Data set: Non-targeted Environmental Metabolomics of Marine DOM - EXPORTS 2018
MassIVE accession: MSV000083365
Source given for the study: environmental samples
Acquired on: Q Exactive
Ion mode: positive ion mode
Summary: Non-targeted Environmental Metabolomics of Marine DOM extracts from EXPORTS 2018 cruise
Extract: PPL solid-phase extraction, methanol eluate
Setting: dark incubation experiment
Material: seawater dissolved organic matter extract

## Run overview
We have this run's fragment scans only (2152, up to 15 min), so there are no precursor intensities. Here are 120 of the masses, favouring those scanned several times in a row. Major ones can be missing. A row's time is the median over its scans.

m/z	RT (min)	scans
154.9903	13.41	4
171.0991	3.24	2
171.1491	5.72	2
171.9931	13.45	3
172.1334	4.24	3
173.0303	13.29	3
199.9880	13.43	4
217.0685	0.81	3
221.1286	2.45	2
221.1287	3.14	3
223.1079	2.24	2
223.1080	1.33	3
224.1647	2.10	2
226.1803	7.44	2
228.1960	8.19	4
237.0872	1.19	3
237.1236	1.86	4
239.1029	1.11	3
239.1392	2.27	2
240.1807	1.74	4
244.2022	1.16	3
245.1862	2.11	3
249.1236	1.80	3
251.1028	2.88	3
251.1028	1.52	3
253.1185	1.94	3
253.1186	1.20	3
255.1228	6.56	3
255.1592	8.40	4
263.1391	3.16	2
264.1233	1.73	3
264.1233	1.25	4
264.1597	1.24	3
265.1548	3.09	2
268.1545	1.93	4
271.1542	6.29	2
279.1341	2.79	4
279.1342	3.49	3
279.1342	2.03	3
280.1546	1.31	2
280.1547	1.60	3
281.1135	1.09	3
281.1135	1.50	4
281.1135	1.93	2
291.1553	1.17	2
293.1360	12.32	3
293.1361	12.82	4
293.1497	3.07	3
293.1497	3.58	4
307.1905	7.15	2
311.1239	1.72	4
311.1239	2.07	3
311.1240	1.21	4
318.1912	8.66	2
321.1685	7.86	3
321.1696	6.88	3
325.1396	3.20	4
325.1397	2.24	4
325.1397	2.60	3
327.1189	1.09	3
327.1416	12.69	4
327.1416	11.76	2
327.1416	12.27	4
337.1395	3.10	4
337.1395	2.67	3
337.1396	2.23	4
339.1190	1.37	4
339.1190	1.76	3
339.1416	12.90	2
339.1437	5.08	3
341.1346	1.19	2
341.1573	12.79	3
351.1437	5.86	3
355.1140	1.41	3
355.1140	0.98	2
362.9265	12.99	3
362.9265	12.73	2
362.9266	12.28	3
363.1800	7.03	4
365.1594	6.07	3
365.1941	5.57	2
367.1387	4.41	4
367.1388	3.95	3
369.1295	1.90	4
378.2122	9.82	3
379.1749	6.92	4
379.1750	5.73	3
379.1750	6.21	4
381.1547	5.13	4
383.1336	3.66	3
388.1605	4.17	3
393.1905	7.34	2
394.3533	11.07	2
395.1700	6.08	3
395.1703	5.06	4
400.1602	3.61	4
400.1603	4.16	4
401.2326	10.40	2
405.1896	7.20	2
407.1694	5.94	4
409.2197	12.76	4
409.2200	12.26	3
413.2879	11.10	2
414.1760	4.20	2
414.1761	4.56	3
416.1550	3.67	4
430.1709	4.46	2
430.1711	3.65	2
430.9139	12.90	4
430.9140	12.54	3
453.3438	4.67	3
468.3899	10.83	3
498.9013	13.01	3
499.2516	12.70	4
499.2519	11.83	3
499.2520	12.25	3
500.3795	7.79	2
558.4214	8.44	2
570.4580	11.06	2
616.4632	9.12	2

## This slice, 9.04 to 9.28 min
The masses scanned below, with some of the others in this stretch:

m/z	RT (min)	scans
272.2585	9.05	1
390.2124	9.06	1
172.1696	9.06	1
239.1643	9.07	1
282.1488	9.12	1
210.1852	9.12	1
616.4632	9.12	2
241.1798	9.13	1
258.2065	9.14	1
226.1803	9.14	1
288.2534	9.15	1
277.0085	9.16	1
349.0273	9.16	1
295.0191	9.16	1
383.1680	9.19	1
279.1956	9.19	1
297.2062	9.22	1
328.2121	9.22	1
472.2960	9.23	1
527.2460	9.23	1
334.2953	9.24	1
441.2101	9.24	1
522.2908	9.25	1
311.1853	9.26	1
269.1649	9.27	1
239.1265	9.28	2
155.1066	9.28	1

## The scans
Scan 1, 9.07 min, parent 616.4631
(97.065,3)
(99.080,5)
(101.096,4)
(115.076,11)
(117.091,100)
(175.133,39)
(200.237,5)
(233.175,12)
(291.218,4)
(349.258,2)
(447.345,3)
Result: PPG (10), CC(O)COC(C)COC(C)COC(C)COC(C)COC(C)COC(C)COC(C)COC(C)COC(C)CO or a close isomer (C30H62O11, [M+NH4]+). Class: Organooxygen compounds.
Peak assignments: 99.080 = C6H11O+ | 101.096 = C6H13O+ | 115.076 = C6H11O2+ | 117.091 = C6H13O2+ | 175.133 = C9H19O3+ | 200.237 = C13H30N+ | 233.175 = C12H25O4+
Candidates for C30H62O11 [M+NH4]+, with the chance of each: PPG (10), CC(O)COC(C)COC(C)COC(C)COC(C)COC(C)COC(C)COC(C)COC(C)COC(C)CO, p=0.48 | CC(O)COC(C)COC(C)COC(C)COC(C)COCC(C)OCC(C)OCC(C)OCC(C)OCC(C)O, p=0.10 | none of these, p=0.42

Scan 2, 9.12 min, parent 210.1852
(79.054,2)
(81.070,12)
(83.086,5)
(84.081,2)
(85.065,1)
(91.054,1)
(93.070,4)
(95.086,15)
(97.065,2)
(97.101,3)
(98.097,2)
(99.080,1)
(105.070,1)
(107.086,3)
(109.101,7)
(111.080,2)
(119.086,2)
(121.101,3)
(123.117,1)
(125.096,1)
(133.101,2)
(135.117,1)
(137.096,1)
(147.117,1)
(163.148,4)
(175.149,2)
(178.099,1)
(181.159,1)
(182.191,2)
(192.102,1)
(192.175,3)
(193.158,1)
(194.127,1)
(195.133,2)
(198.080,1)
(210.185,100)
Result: Ion formula C13H24NO+; adduct and structure open.
Peak assignments: 79.054 = C6H7+ | 81.070 = C6H9+ | 83.086 = C6H11+ | 84.081 = C5H10N+ | 85.065 = C5H9O+ | 91.054 = C7H7+ | 93.070 = C7H9+ | 95.086 = C7H11+ | 97.065 = C6H9O+ | 97.101 = C7H13+ | 98.097 = C6H12N+ | 99.080 = C6H11O+ | 105.070 = C8H9+ | 107.086 = C8H11+ | 109.101 = C8H13+ | 111.080 = C7H11O+ (loss of C6H13N) | 121.101 = C9H13+ (loss of C4H11NO) | 123.117 = C9H15+ (loss of C4H9NO) | 125.096 = C8H13O+ (loss of C5H11N) | 133.101 = C10H13+ | 135.117 = C10H15+ (loss of C3H9NO) | 137.096 = C9H13O+ (loss of C4H11N) | 147.117 = C11H15+ | 163.148 = C12H19+ (loss of CH5NO) | 175.149 = C13H19+ (loss of H2O + NH3) | 181.159 = C12H21O+ (loss of CH3N) | 182.191 = C12H24N+ (loss of CO) | 192.175 = C13H22N+ (loss of H2O) | 193.158 = C13H21O+ (loss of NH3) | 210.185 = C13H24NO+ (precursor)

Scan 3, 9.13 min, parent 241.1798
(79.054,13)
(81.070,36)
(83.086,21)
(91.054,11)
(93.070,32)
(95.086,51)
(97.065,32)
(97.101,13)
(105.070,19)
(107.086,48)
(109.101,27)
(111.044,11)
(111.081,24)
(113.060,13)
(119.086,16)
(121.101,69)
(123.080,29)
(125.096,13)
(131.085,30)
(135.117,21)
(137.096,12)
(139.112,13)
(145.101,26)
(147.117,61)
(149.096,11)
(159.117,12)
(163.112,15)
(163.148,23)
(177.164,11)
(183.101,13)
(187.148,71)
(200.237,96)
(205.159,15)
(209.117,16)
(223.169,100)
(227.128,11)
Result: A weak lead: FA 14:2;O, C14H24O3, [M+H]+.
Peak assignments: 79.054 = C6H7+ | 81.070 = C6H9+ | 83.086 = C6H11+ | 91.054 = C7H7+ | 93.070 = C7H9+ | 95.086 = C7H11+ | 97.065 = C6H9O+ | 97.101 = C7H13+ | 105.070 = C8H9+ | 107.086 = C8H11+ | 109.101 = C8H13+ | 111.044 = C6H7O2+ | 111.081 = C7H11O+ | 113.060 = C6H9O2+ | 119.086 = C9H11+ | 121.101 = C9H13+ | 123.080 = C8H11O+ | 125.096 = C8H13O+ | 131.085 = C10H11+ | 135.117 = C10H15+ | 137.096 = C9H13O+ | 139.112 = C9H15O+ | 145.101 = C11H13+ | 147.117 = C11H15+ | 159.117 = C12H15+ | 163.112 = C11H15O+ | 163.148 = C12H19+ (loss of C2H6O3) | 177.164 = C13H21+ (loss of CH2O2 + H2O) | 183.101 = C10H15O3+ (loss of C4H10) | 187.148 = C14H19+ (loss of 3 H2O) | 205.159 = C14H21O+ (loss of 2 H2O) | 223.169 = C14H23O2+ (loss of H2O)

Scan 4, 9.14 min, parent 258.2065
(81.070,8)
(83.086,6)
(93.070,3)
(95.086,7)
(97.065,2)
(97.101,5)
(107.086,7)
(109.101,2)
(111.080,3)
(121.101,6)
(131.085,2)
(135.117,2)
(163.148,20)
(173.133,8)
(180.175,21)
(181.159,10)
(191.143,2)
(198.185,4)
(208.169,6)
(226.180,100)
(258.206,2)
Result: Comes out with scan 3, and together they fit one molecule, C14H24O3, as [M+H]+ there and [M+NH4]+ here. The ion is then C14H28NO3+.
Peak assignments: 81.070 = C6H9+ | 83.086 = C6H11+ | 95.086 = C7H11+ | 97.101 = C7H13+ | 107.086 = C8H11+ | 121.101 = C9H13+ | 163.148 = C12H19+ | 173.133 = C13H17+ | 180.175 = C12H22N+ (loss of C2H6O3) | 181.159 = C12H21O+ (loss of C2H7NO2) | 208.169 = C13H22NO+ | 226.180 = C13H24NO2+ (loss of CH4O) | 258.206 = C14H28NO3+ (precursor)

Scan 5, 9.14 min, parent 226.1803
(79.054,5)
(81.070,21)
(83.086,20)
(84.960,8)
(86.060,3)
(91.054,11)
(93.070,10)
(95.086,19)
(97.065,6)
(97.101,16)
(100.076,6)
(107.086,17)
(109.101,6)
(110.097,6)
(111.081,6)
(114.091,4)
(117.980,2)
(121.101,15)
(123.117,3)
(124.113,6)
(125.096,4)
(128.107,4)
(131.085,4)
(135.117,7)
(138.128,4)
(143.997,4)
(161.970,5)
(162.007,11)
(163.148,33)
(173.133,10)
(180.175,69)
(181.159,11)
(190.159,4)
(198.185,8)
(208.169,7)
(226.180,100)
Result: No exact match. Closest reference: Brassylic acid, O=C(O)CCCCCCCCCCCC(=O)O ([M+H-H2O]+ 227.1642), shifted by -0.9840 (+HN -O). Ion formula C13H24NO2+. The link is tentative.
Peak assignments: 79.054 = C6H7+ | 81.070 = C6H9+ | 83.086 = C6H11+ | 91.054 = C7H7+ | 93.070 = C7H9+ | 95.086 = C7H11+ | 97.065 = C6H9O+ | 97.101 = C7H13+ | 100.076 = C5H10NO+ | 107.086 = C8H11+ | 109.101 = C8H13+ | 110.097 = C7H12N+ | 111.081 = C7H11O+ | 114.091 = C6H12NO+ | 121.101 = C9H13+ | 123.117 = C9H15+ | 124.113 = C8H14N+ | 125.096 = C8H13O+ | 128.107 = C7H14NO+ (loss of C6H10O) | 131.085 = C10H11+ | 135.117 = C10H15+ (loss of C3H9NO2) | 138.128 = C9H16N+ (loss of C4H8O2) | 163.148 = C12H19+ (loss of CH5NO2) | 173.133 = C13H17+ (loss of 2 H2O + NH3) | 180.175 = C12H22N+ (loss of CH2O2) | 181.159 = C12H21O+ (loss of CH3NO) | 190.159 = C13H20N+ (loss of 2 H2O) | 208.169 = C13H22NO+ (loss of H2O) | 226.180 = C13H24NO2+ (precursor)

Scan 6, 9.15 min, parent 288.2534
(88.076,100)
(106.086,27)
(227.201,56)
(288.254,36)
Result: [M+H]+ of Lauryl diethanolamide (C16H33NO3); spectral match. CCCCCCCCCCCC(=O)N(CCO)CCO Chain isomers are possible. Class: Lipids and lipid-like molecules > Fatty Acyls.
Peak assignments: 88.076 = C4H10NO+ | 106.086 = C4H12NO2+ | 227.201 = C14H27O2+ (loss of C2H7NO) | 288.254 = C16H34NO3+ (precursor)

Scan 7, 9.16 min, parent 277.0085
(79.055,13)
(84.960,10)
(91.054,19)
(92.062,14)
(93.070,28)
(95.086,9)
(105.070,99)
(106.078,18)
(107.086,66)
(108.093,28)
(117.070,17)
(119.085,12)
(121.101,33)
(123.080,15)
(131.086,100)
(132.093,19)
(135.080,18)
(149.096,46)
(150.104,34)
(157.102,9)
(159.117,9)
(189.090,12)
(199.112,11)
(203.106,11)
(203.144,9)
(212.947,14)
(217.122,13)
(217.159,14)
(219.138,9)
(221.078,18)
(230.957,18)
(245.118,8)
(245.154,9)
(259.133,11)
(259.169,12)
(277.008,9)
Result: No formula scored well. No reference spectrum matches.

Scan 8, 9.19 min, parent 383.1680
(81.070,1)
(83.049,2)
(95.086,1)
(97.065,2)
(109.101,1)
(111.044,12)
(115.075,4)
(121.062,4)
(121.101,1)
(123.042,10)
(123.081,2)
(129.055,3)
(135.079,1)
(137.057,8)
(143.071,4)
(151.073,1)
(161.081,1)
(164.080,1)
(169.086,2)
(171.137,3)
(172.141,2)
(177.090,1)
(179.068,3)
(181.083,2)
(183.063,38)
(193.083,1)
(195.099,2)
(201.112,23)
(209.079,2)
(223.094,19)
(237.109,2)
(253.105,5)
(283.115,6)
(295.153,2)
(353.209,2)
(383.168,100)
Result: Likely formula C17H28O8 ([M+Na]+, ion C17H28NaO8+).
Peak assignments: 97.065 = C6H9O+ | 111.044 = C6H7O2+ | 115.075 = C6H11O2+ | 121.062 = C6H10NaO+ | 123.042 = C5H8NaO2+ | 123.081 = C8H11O+ | 129.055 = C6H9O3+ | 137.057 = C6H10NaO2+ | 143.071 = C7H11O3+ | 169.086 = C9H13O3+ | 171.137 = C10H19O2+ | 179.068 = C8H12NaO3+ | 181.083 = C8H14NaO3+ | 183.063 = C7H12NaO4+ | 195.099 = C9H16NaO3+ | 201.112 = C10H17O4+ | 209.079 = C9H14NaO4+ | 223.094 = C10H16NaO4+ | 237.109 = C11H18NaO4+ | 253.105 = C11H18NaO5+ | 283.115 = C12H20NaO6+ | 383.168 = C17H28NaO8+ (precursor)

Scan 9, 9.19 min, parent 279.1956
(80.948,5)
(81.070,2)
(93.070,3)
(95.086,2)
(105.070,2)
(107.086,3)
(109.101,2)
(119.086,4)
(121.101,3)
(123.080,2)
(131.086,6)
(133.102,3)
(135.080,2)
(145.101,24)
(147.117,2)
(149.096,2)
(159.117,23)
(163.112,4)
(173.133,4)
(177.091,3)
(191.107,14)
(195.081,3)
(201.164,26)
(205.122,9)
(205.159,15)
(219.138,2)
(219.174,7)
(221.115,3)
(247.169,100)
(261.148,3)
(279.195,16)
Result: Level 3: related to the [M+H]+ ion of Methyl jasmonate, CCC=CCC1C(=O)CCC1CC(=O)OC, with +C4H6 (+54.0470 Da). So [M+H]+ of C17H26O3. Treat the relationship as a lead only.
Peak assignments: 81.070 = C6H9+ | 93.070 = C7H9+ | 95.086 = C7H11+ | 105.070 = C8H9+ | 107.086 = C8H11+ | 109.101 = C8H13+ | 119.086 = C9H11+ | 121.101 = C9H13+ | 123.080 = C8H11O+ | 131.086 = C10H11+ | 133.102 = C10H13+ | 145.101 = C11H13+ | 147.117 = C11H15+ | 149.096 = C10H13O+ | 159.117 = C12H15+ | 163.112 = C11H15O+ | 173.133 = C13H17+ | 191.107 = C12H15O2+ (loss of C5H12O) | 201.164 = C15H21+ (loss of C2H6O3) | 205.122 = C13H17O2+ (loss of C4H10O) | 205.159 = C14H21O+ (loss of C3H6O2) | 219.138 = C14H19O2+ (loss of C3H8O) | 219.174 = C15H23O+ (loss of C2H4O2) | 247.169 = C16H23O2+ (loss of CH4O) | 279.195 = C17H27O3+ (precursor)

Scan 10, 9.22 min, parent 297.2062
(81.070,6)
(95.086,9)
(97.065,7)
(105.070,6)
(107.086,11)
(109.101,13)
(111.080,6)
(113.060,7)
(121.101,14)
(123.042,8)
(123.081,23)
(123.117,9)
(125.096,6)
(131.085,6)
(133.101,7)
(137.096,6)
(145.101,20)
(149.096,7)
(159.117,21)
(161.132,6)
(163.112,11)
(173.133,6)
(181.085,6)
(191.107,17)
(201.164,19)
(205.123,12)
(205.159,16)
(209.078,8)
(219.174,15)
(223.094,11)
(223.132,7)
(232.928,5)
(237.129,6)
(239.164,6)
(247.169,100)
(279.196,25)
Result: Ion formula C17H29O4+; adduct and structure open.
Peak assignments: 81.070 = C6H9+ | 95.086 = C7H11+ | 97.065 = C6H9O+ | 105.070 = C8H9+ | 107.086 = C8H11+ | 109.101 = C8H13+ | 111.080 = C7H11O+ | 113.060 = C6H9O2+ | 121.101 = C9H13+ | 123.081 = C8H11O+ | 123.117 = C9H15+ | 125.096 = C8H13O+ | 131.085 = C10H11+ | 133.101 = C10H13+ | 137.096 = C9H13O+ | 145.101 = C11H13+ | 149.096 = C10H13O+ | 159.117 = C12H15+ | 161.132 = C12H17+ | 163.112 = C11H15O+ | 201.164 = C15H21+ | 205.159 = C14H21O+ (loss of C3H8O3) | 219.174 = C15H23O+ (loss of C2H6O3) | 223.132 = C13H19O3+ (loss of C4H10O) | 239.164 = C14H23O3+ (loss of C3H6O) | 247.169 = C16H23O2+ | 279.196 = C17H27O3+ (loss of H2O)

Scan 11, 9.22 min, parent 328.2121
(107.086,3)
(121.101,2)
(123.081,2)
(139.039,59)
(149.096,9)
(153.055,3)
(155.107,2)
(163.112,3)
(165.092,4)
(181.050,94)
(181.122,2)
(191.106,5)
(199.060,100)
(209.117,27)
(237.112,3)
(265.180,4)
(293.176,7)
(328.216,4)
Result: Likely formula C17H26O5 ([M+NH4]+, ion C17H30NO5+).
Peak assignments: 139.039 = C7H7O3+ | 149.096 = C10H13O+ | 199.060 = C9H11O5+ | 209.117 = C12H17O3+ | 293.176 = C17H25O4+ (loss of H2O + NH3)

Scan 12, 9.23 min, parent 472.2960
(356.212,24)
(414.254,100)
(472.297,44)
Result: Likely formula C30H37N3O2 ([M+H]+, ion C30H38N3O2+).
Peak assignments: 356.212 = C24H26N3+ | 414.254 = C27H32N3O+ (loss of C3H6O) | 472.297 = C30H38N3O2+ (precursor)

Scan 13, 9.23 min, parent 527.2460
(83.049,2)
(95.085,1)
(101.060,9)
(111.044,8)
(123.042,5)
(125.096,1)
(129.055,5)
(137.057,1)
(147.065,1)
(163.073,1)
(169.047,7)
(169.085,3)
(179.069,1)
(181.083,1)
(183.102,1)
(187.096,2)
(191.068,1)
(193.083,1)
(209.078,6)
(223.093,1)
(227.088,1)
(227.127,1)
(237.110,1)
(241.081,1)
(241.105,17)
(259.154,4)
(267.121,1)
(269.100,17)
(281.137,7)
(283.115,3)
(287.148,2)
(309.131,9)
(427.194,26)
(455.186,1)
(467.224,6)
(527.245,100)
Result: Likely formula C24H40O11 ([M+Na]+, ion C24H40NaO11+). Another ion of the same compound would help confirm this.
Peak assignments: 83.049 = C5H7O+ | 101.060 = C5H9O2+ | 111.044 = C6H7O2+ | 123.042 = C5H8NaO2+ | 129.055 = C6H9O3+ | 137.057 = C6H10NaO2+ | 147.065 = C6H11O4+ | 163.073 = C8H12NaO2+ | 169.047 = C6H10NaO4+ | 169.085 = C9H13O3+ | 179.069 = C8H12NaO3+ | 181.083 = C8H14NaO3+ | 183.102 = C10H15O3+ | 187.096 = C9H15O4+ | 193.083 = C9H14NaO3+ | 209.078 = C9H14NaO4+ | 223.093 = C10H16NaO4+ | 237.110 = C11H18NaO4+ | 241.105 = C10H18NaO5+ | 259.154 = C13H23O5+ | 269.100 = C11H18NaO6+ | 281.137 = C13H22NaO5+ | 283.115 = C12H20NaO6+ | 309.131 = C14H22NaO6+ | 427.194 = C19H32NaO9+ | 467.224 = C22H36NaO9+ (loss of C2H4O2) | 527.245 = C24H40NaO11+ (precursor)

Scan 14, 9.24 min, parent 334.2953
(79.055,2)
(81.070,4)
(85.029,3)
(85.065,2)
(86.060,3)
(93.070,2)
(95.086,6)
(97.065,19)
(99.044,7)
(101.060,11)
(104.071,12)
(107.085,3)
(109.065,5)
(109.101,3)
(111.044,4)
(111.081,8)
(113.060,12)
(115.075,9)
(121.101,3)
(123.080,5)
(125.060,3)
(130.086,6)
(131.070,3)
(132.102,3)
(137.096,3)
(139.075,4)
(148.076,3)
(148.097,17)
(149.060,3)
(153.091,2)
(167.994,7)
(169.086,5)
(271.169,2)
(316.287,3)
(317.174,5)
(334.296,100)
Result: Ion formula probably C18H40NO4+.
Peak assignments: 79.055 = C6H7+ | 81.070 = C6H9+ | 85.029 = C4H5O2+ | 85.065 = C5H9O+ | 86.060 = C4H8NO+ | 93.070 = C7H9+ | 95.086 = C7H11+ | 97.065 = C6H9O+ | 99.044 = C5H7O2+ | 101.060 = C5H9O2+ | 104.071 = C4H10NO2+ | 107.085 = C8H11+ | 109.065 = C7H9O+ | 109.101 = C8H13+ | 111.044 = C6H7O2+ | 111.081 = C7H11O+ | 113.060 = C6H9O2+ | 115.075 = C6H11O2+ | 121.101 = C9H13+ | 123.080 = C8H11O+ | 125.060 = C7H9O2+ | 130.086 = C6H12NO2+ | 131.070 = C6H11O3+ | 132.102 = C6H14NO2+ | 137.096 = C9H13O+ | 139.075 = C8H11O2+ | 148.097 = C6H14NO3+ | 153.091 = C9H13O2+ | 334.296 = C18H40NO4+ (precursor)

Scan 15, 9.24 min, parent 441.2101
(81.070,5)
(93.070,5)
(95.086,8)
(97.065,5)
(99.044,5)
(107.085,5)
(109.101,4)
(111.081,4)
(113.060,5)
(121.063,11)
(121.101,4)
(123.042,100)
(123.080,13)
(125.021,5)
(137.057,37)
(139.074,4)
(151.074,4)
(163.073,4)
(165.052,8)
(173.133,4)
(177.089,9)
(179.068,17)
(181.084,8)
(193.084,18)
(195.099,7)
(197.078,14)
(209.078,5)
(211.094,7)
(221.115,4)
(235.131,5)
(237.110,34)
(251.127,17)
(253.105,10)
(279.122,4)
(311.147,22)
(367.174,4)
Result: Likely formula C20H34O9 ([M+Na]+, ion C20H34NaO9+).
Peak assignments: 81.070 = C6H9+ | 93.070 = C7H9+ | 95.086 = C7H11+ | 97.065 = C6H9O+ | 99.044 = C5H7O2+ | 107.085 = C8H11+ | 109.101 = C8H13+ | 113.060 = C6H9O2+ | 121.063 = C6H10NaO+ | 121.101 = C9H13+ | 123.042 = C5H8NaO2+ | 123.080 = C8H11O+ | 125.021 = C4H6NaO3+ | 137.057 = C6H10NaO2+ | 139.074 = C6H12NaO2+ | 151.074 = C7H12NaO2+ | 163.073 = C8H12NaO2+ | 165.052 = C7H10NaO3+ | 177.089 = C9H14NaO2+ | 179.068 = C8H12NaO3+ | 181.084 = C8H14NaO3+ | 193.084 = C9H14NaO3+ | 195.099 = C9H16NaO3+ | 197.078 = C8H14NaO4+ | 209.078 = C9H14NaO4+ | 211.094 = C9H16NaO4+ | 221.115 = C11H18NaO3+ | 235.131 = C12H20NaO3+ | 237.110 = C11H18NaO4+ | 251.127 = C14H19O4+ | 253.105 = C11H18NaO5+ | 311.147 = C14H24NaO6+

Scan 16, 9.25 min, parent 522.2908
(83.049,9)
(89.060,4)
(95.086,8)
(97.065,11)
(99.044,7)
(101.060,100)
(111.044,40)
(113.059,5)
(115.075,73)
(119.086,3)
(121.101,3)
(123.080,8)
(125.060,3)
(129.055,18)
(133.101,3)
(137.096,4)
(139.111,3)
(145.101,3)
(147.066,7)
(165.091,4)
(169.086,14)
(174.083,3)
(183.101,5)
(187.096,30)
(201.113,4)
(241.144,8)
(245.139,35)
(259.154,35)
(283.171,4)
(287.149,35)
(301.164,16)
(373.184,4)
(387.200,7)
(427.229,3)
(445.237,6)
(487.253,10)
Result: Appears at about the same time as scan 13, and together they fit one molecule, C24H40O11, as [M+Na]+ there and [M+NH4]+ here. That would make the ion C24H44NO11+.
Peak assignments: 83.049 = C5H7O+ | 95.086 = C7H11+ | 97.065 = C6H9O+ | 99.044 = C5H7O2+ | 101.060 = C5H9O2+ | 111.044 = C6H7O2+ | 113.059 = C6H9O2+ | 115.075 = C6H11O2+ | 123.080 = C8H11O+ | 129.055 = C6H9O3+ | 147.066 = C6H11O4+ | 165.091 = C10H13O2+ | 169.086 = C9H13O3+ | 183.101 = C10H15O3+ | 187.096 = C9H15O4+ | 241.144 = C13H21O4+ | 245.139 = C12H21O5+ | 259.154 = C13H23O5+ | 287.149 = C14H23O6+ | 487.253 = C24H39O10+ (loss of H2O + NH3)

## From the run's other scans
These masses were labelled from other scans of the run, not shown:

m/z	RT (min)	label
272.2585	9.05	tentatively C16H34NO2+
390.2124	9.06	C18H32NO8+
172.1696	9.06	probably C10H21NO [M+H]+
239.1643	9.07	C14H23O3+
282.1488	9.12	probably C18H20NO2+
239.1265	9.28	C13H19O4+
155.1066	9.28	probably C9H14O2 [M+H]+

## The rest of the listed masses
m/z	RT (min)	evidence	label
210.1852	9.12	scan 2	C13H24NO+
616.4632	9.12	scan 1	PPG (10) or an isomer, C30H62O11 [M+NH4]+, usually a lab contaminant
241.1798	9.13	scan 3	tentatively FA 14:2;O, C14H24O3 [M+H]+
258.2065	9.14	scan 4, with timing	probably [M+NH4]+ of the molecule that gives 241.1798 (tentatively FA 14:2;O)
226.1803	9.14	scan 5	C13H24NO2+
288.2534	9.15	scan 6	putatively Lauryl diethanolamide or an isomer, C16H33NO3 [M+H]+, usually a lab contaminant
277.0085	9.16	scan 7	unassigned
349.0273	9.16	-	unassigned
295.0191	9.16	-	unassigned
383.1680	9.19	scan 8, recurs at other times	probably C17H28O8 [M+Na]+ (perhaps background, or a peak's tail)
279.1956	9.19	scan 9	probably C17H26O3 [M+H]+
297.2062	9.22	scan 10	C17H29O4+
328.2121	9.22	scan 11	probably C17H26O5 [M+NH4]+
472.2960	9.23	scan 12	probably C30H37N3O2 [M+H]+
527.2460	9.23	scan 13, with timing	probably [M+Na]+ of the molecule that gives 522.2908 (C24H40O11)
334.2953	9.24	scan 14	tentatively C18H40NO4+
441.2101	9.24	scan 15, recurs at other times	probably C20H34O9 [M+Na]+ (perhaps background, or a peak's tail)
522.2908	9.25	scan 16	probably C24H40O11 [M+NH4]+
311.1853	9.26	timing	probably [M+H]+ of the molecule that gives 328.2121 (C17H26O5)
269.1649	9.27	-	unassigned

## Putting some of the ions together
- At 9.13 min, 2 masses probably come from one molecule, tentatively FA 14:2;O (C14H24O3): 241.1798 [M+H]+ and 258.2065 [M+NH4]+.
- At 9.22 min, 2 masses probably come from one molecule, C17H26O5: 328.2121 [M+NH4]+ and 311.1853 [M+H]+.
- At 9.25 min, 2 masses probably come from one molecule, C24H40O11: 522.2908 [M+NH4]+ and 527.2460 [M+Na]+.